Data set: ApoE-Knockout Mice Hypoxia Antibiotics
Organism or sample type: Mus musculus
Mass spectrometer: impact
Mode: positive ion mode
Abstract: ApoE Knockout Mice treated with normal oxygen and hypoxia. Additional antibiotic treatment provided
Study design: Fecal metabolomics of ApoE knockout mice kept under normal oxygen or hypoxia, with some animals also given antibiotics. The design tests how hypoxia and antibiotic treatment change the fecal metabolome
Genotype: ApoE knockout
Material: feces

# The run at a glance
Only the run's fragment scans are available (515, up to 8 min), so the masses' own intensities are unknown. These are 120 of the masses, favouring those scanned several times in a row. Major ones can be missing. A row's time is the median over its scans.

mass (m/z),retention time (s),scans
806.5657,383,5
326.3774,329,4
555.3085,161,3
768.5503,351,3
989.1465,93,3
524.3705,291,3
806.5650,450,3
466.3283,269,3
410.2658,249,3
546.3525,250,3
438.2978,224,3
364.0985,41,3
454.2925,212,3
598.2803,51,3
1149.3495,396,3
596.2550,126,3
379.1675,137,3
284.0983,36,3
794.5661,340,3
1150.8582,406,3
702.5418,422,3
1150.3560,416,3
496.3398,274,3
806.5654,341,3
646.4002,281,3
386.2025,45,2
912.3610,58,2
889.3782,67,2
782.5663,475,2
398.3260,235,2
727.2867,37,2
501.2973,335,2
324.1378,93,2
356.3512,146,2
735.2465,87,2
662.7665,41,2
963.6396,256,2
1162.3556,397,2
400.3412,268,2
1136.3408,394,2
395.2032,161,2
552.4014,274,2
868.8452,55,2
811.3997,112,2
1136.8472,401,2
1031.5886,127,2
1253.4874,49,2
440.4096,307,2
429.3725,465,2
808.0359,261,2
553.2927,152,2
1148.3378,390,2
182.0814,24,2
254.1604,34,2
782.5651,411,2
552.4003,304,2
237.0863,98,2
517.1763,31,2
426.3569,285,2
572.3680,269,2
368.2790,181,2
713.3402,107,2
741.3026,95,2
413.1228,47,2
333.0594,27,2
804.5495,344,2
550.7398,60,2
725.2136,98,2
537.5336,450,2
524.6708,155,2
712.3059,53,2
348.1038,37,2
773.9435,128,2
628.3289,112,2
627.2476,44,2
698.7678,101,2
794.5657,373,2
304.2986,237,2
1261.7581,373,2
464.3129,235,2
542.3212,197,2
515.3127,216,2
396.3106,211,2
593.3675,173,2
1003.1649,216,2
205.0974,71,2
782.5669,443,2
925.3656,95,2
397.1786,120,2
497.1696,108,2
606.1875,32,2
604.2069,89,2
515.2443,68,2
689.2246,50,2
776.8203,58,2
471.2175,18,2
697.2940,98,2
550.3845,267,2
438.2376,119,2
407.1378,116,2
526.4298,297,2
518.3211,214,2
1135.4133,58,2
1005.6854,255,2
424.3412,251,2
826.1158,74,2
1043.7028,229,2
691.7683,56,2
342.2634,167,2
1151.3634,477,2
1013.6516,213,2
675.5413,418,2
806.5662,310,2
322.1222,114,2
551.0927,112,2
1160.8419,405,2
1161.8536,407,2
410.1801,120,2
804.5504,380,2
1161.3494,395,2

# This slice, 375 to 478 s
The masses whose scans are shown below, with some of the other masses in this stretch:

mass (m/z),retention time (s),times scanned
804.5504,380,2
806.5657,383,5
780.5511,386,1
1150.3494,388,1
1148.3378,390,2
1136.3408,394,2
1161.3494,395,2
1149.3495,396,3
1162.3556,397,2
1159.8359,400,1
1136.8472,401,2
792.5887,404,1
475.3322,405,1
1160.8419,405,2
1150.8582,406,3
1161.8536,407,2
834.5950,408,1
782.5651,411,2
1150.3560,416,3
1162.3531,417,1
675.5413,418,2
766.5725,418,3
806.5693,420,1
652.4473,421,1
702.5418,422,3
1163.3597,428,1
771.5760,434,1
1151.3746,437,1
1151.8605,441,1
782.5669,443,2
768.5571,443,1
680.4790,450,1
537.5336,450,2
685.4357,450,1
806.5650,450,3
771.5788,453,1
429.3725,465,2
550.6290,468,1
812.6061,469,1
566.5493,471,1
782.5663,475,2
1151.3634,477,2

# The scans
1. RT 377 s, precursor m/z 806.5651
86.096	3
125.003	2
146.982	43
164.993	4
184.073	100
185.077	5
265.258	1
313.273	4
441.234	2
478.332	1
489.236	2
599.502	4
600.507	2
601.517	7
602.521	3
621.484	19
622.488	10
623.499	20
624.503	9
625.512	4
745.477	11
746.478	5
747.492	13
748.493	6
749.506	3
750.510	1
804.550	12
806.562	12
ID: Ion C46H81NO8P+, likely [M+H]+ of C46H80NO8P; structure open. Likely class: Glycerophospholipids.
Annotated peaks:
  164.993 C4H6O5P+
  184.073 C5H15NO4P+
  313.273 C19H37O3+
  601.517 C39H69O4+
  623.499 C34H72O7P+
  747.492 C43H72O8P+ (C3H9N lost)
  806.562 C46H81NO8P+ (precursor)

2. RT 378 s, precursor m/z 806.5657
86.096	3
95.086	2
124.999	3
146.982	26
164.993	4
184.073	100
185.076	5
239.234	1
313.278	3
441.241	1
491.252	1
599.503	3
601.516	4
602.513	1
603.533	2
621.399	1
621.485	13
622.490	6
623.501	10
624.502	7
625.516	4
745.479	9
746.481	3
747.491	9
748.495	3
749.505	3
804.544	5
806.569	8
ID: Ion C46H81NO8P+, likely [M+H]+ of C46H80NO8P; structure open.
Annotated peaks:
  184.073 C5H15NO4P+
  747.491 C43H72O8P+ (C3H9N lost)
  806.569 C46H81NO8P+ (precursor)

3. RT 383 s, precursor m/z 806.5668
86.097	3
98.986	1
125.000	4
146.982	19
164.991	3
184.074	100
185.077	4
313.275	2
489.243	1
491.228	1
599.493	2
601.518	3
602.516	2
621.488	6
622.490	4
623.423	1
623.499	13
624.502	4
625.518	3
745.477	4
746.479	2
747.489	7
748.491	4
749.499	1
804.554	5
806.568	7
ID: Ion C46H81NO8P+, likely [M+H]+ of C46H80NO8P; structure open.
Annotated peaks:
  184.074 C5H15NO4P+
  623.499 C34H72O7P+
  748.491 C42H71NO8P+ (C4H10 lost)
  806.568 C46H81NO8P+ (precursor)

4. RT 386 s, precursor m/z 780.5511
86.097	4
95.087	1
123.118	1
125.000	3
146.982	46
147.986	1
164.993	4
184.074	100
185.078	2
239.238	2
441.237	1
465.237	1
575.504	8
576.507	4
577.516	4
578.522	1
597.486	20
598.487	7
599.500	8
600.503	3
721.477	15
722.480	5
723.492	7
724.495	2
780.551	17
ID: Ion formula probably C42H80NNaO8P+.

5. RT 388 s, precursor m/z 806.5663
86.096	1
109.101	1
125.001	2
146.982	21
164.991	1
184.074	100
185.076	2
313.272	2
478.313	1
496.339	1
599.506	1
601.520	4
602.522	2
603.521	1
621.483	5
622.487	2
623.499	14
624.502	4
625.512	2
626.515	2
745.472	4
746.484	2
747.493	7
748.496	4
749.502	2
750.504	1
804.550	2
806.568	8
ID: Ion C46H81NO8P+, likely [M+H]+ of C46H80NO8P; structure open. Likely class: Glycerophospholipids.
Annotated peaks:
  184.074 C5H15NO4P+
  621.483 C34H70O7P+
  747.493 C43H72O8P+ (C3H9N lost)
  806.568 C46H81NO8P+ (precursor)

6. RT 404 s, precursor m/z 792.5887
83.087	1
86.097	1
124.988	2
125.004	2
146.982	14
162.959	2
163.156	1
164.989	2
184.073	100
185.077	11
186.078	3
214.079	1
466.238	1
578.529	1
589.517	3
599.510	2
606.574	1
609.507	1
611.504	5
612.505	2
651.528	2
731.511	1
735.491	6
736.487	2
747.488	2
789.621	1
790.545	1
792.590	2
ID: Ion C46H83NO7P+, likely [M+H-H2O]+ of C46H84NO8P; structure open. Likely class: Glycerophospholipids.
Annotated peaks:
  184.073 C5H15NO4P+
  792.590 C46H83NO7P+ (precursor)

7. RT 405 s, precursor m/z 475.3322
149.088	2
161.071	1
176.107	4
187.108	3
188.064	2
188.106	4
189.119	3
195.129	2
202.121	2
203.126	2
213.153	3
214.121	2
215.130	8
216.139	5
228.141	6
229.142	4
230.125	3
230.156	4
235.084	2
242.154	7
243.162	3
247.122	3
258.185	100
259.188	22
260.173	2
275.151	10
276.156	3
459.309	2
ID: Ion formula probably C31H43N2O2+. A better scan would help confirm this.
Annotated peaks:
  188.106 C12H14NO+
  242.154 C16H20NO+
  258.185 C17H24NO+

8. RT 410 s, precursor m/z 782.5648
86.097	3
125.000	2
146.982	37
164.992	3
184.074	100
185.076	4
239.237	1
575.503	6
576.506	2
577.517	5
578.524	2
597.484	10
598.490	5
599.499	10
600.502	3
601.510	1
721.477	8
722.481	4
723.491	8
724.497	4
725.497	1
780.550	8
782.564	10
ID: Ion formula probably C44H81NO8P+.
Annotated peaks:
  184.074 C5H15NO4P+
  575.503 C37H67O4+
  577.517 C37H69O4+
  782.564 C44H81NO8P+ (precursor)

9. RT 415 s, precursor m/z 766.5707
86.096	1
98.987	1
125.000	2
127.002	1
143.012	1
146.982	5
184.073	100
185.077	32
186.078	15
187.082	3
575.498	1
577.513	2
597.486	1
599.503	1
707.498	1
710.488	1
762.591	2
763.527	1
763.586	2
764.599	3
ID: Ion formula probably C44H81NO7P+. A better scan would help confirm this.
Annotated peaks:
  184.073 C5H15NO4P+

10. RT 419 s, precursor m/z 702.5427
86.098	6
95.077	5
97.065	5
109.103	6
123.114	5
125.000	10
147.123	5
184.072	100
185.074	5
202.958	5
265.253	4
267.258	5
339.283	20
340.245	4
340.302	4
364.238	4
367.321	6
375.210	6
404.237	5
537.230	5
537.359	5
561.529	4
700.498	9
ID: Composition C39H77NO7P+; not identified further. Likely class: Glycerophospholipids.
Annotated peaks:
  97.065 C6H9O+
  125.000 C2H6O4P+
  184.072 C5H15NO4P+
  265.253 C18H33O+
  367.321 C23H43O3+

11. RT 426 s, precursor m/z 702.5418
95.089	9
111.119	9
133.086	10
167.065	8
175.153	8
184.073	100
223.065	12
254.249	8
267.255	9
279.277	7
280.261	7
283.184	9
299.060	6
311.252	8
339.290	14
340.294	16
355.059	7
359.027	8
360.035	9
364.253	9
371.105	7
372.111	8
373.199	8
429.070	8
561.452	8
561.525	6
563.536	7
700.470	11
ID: Ion formula probably C39H77NO7P+. Likely class: Glycerophospholipids.
Annotated peaks:
  184.073 C5H15NO4P+
  339.290 C21H39O3+
  563.536 C37H71O3+

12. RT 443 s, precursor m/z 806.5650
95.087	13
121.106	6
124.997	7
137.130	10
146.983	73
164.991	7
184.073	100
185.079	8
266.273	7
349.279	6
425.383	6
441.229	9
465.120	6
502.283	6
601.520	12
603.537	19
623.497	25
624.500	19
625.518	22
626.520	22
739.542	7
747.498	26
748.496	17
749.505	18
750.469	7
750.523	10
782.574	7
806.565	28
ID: Ion C46H81NO8P+, likely [M+H]+ of C46H80NO8P; structure open.
Annotated peaks:
  146.983 C4H4O4P+
  184.073 C5H15NO4P+
  601.520 C42H67NO+•
  603.537 C42H69NO+•
  623.497 C34H72O7P+
  625.518 C41H69O4+
  806.565 C46H81NO8P+ (precursor)

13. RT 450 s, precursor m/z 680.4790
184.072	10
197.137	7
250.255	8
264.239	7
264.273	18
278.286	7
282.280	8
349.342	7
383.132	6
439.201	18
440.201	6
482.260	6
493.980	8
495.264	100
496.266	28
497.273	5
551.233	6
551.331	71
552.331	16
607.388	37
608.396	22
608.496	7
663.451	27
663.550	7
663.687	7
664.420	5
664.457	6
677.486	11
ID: [M+NH4]+ of C42H63O4P, probably Tris(2,4-di-tert-butylphenyl)phosphate, CC(C)(C)c1ccc(OP(=O)(Oc2ccc(C(C)(C)C)cc2C(C)(C)C)Oc2ccc(C(C)(C)C)cc2C(C)(C)C)c(C(C)(C)C)c1.
Possible structures for C42H63O4P [M+NH4]+ (probability):
  Tris(2,4-di-tert-butylphenyl)phosphate, CC(C)(C)c1ccc(OP(=O)(Oc2ccc(C(C)(C)C)cc2C(C)(C)C)Oc2ccc(C(C)(C)C)cc2C(C)(C)C)c(C(C)(C)C)c1, p=0.77
  not listed, p=0.23
Annotated peaks:
  439.201 C26H32O4P+
  495.264 C30H40O4P+
  607.388 C38H56O4P+ (C4H11N lost)
  608.396 C38H57O4P+•
  663.451 C42H64O4P+ (NH3 lost)

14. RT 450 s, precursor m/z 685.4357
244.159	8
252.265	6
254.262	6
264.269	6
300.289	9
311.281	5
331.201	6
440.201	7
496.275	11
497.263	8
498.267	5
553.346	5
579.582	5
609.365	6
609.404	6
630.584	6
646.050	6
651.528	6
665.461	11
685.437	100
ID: Elutes with scan 13, and the two masses fit one molecule, C42H63O4P, as [M+NH4]+ there and [M+Na]+ here. So this ion is probably C42H63NaO4P+.

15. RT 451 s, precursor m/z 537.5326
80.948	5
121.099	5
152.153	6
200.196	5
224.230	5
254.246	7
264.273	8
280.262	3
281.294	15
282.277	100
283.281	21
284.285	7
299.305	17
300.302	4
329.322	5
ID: Tentatively N-[2-(hexadecanoylamino)ethyl]hexadecanamide, CCCCCCCCCCCCCCCC(=O)NCCNC(=O)CCCCCCCCCCCCCCC or a related isomer (C34H68N2O2, [M+H]+). A better scan would help confirm this.
Annotated peaks:
  281.294 C18H37N2+
  282.277 C18H36NO+
  299.305 C18H39N2O+

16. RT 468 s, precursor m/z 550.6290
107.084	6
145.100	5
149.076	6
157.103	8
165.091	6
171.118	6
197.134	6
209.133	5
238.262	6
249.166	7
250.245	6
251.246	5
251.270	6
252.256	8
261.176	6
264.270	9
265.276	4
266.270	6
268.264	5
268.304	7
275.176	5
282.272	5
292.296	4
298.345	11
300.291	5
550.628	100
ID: Ion formula probably C38H80N+. A better scan would help confirm this.

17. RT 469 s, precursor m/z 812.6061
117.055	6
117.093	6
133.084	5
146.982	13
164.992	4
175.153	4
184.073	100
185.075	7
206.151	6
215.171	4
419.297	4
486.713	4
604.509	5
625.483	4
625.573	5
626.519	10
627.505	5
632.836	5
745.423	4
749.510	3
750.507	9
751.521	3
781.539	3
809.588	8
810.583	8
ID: Tentatively the lipid PC 38:4 (C46H84NO8P, [M+H]+). What was isolated is the M+2 isotope of that ion.

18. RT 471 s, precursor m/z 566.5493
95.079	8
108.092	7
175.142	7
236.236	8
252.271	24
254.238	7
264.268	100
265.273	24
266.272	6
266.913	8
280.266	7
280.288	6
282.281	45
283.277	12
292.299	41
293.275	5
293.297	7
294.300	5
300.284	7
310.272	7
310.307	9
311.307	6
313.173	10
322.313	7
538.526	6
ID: Ion C36H72NO3+, likely [M+H]+ of C36H71NO3; structure open. A better scan would help confirm this.
Annotated peaks:
  236.236 C16H30N+
  264.268 C18H34N+
  292.299 C20H38N+
  310.272 C19H36NO2+

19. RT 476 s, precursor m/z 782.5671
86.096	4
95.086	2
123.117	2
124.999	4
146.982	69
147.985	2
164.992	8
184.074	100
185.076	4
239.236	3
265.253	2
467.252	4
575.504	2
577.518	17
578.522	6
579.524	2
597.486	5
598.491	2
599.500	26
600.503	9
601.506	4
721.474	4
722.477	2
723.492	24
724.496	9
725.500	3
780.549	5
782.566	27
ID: Composition C42H82NNaO8P+; not identified further. Likely class: Glycerophospholipids.
Annotated peaks:
  146.982 C2H5NaO4P+
  164.992 C2H7NaO5P+
  577.518 C37H69O4+
  723.492 C39H73NaO8P+ (C3H9N lost)
  782.566 C42H82NNaO8P+ (precursor)

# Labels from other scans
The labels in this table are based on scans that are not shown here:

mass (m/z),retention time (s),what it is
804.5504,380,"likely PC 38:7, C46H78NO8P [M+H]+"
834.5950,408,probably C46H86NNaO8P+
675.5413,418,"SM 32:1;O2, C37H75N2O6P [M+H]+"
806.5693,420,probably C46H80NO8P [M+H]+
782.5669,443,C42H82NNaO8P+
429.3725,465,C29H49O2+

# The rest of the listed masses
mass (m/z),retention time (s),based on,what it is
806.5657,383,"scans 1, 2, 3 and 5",probably C46H80NO8P [M+H]+
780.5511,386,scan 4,tentatively C42H80NNaO8P+
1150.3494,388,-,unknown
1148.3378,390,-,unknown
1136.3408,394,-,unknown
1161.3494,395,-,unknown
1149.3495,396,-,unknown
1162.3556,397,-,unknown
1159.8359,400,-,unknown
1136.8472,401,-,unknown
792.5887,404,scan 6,probably C46H84NO8P [M+H-H2O]+
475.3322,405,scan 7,tentatively C31H43N2O2+
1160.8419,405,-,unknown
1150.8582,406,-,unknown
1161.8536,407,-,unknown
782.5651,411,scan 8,tentatively C44H81NO8P+
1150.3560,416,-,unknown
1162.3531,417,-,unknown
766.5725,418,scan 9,tentatively C44H81NO7P+
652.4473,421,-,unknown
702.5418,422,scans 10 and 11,C39H77NO7P+
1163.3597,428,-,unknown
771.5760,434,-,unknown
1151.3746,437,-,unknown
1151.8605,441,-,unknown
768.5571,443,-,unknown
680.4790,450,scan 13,"likely Tris(2,4-di-tert-butylphenyl)phosphate, C42H63O4P [M+NH4]+, usually a lab contaminant"
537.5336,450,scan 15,"tentatively N-[2-(hexadecanoylamino)ethyl]hexadecanamide or an isomer, C34H68N2O2 [M+H]+, usually a lab contaminant"
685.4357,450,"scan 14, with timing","probably [M+Na]+ of the molecule that gives 680.4790 (likely Tris(2,4-di-tert-butylphenyl)phosphate), usually a lab contaminant"
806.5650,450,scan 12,probably C46H80NO8P [M+H]+
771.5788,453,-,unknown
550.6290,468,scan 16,tentatively C38H80N+
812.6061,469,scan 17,perhaps an isotope peak of C46H85NO8P+
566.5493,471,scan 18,probably C36H71NO3 [M+H]+
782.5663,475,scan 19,C42H82NNaO8P+
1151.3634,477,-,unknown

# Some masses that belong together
- At 450 s, 2 masses probably come from one molecule, likely Tris(2,4-di-tert-butylphenyl)phosphate (C42H63O4P), usually a lab contaminant: 680.4790 [M+NH4]+ and 685.4357 [M+Na]+.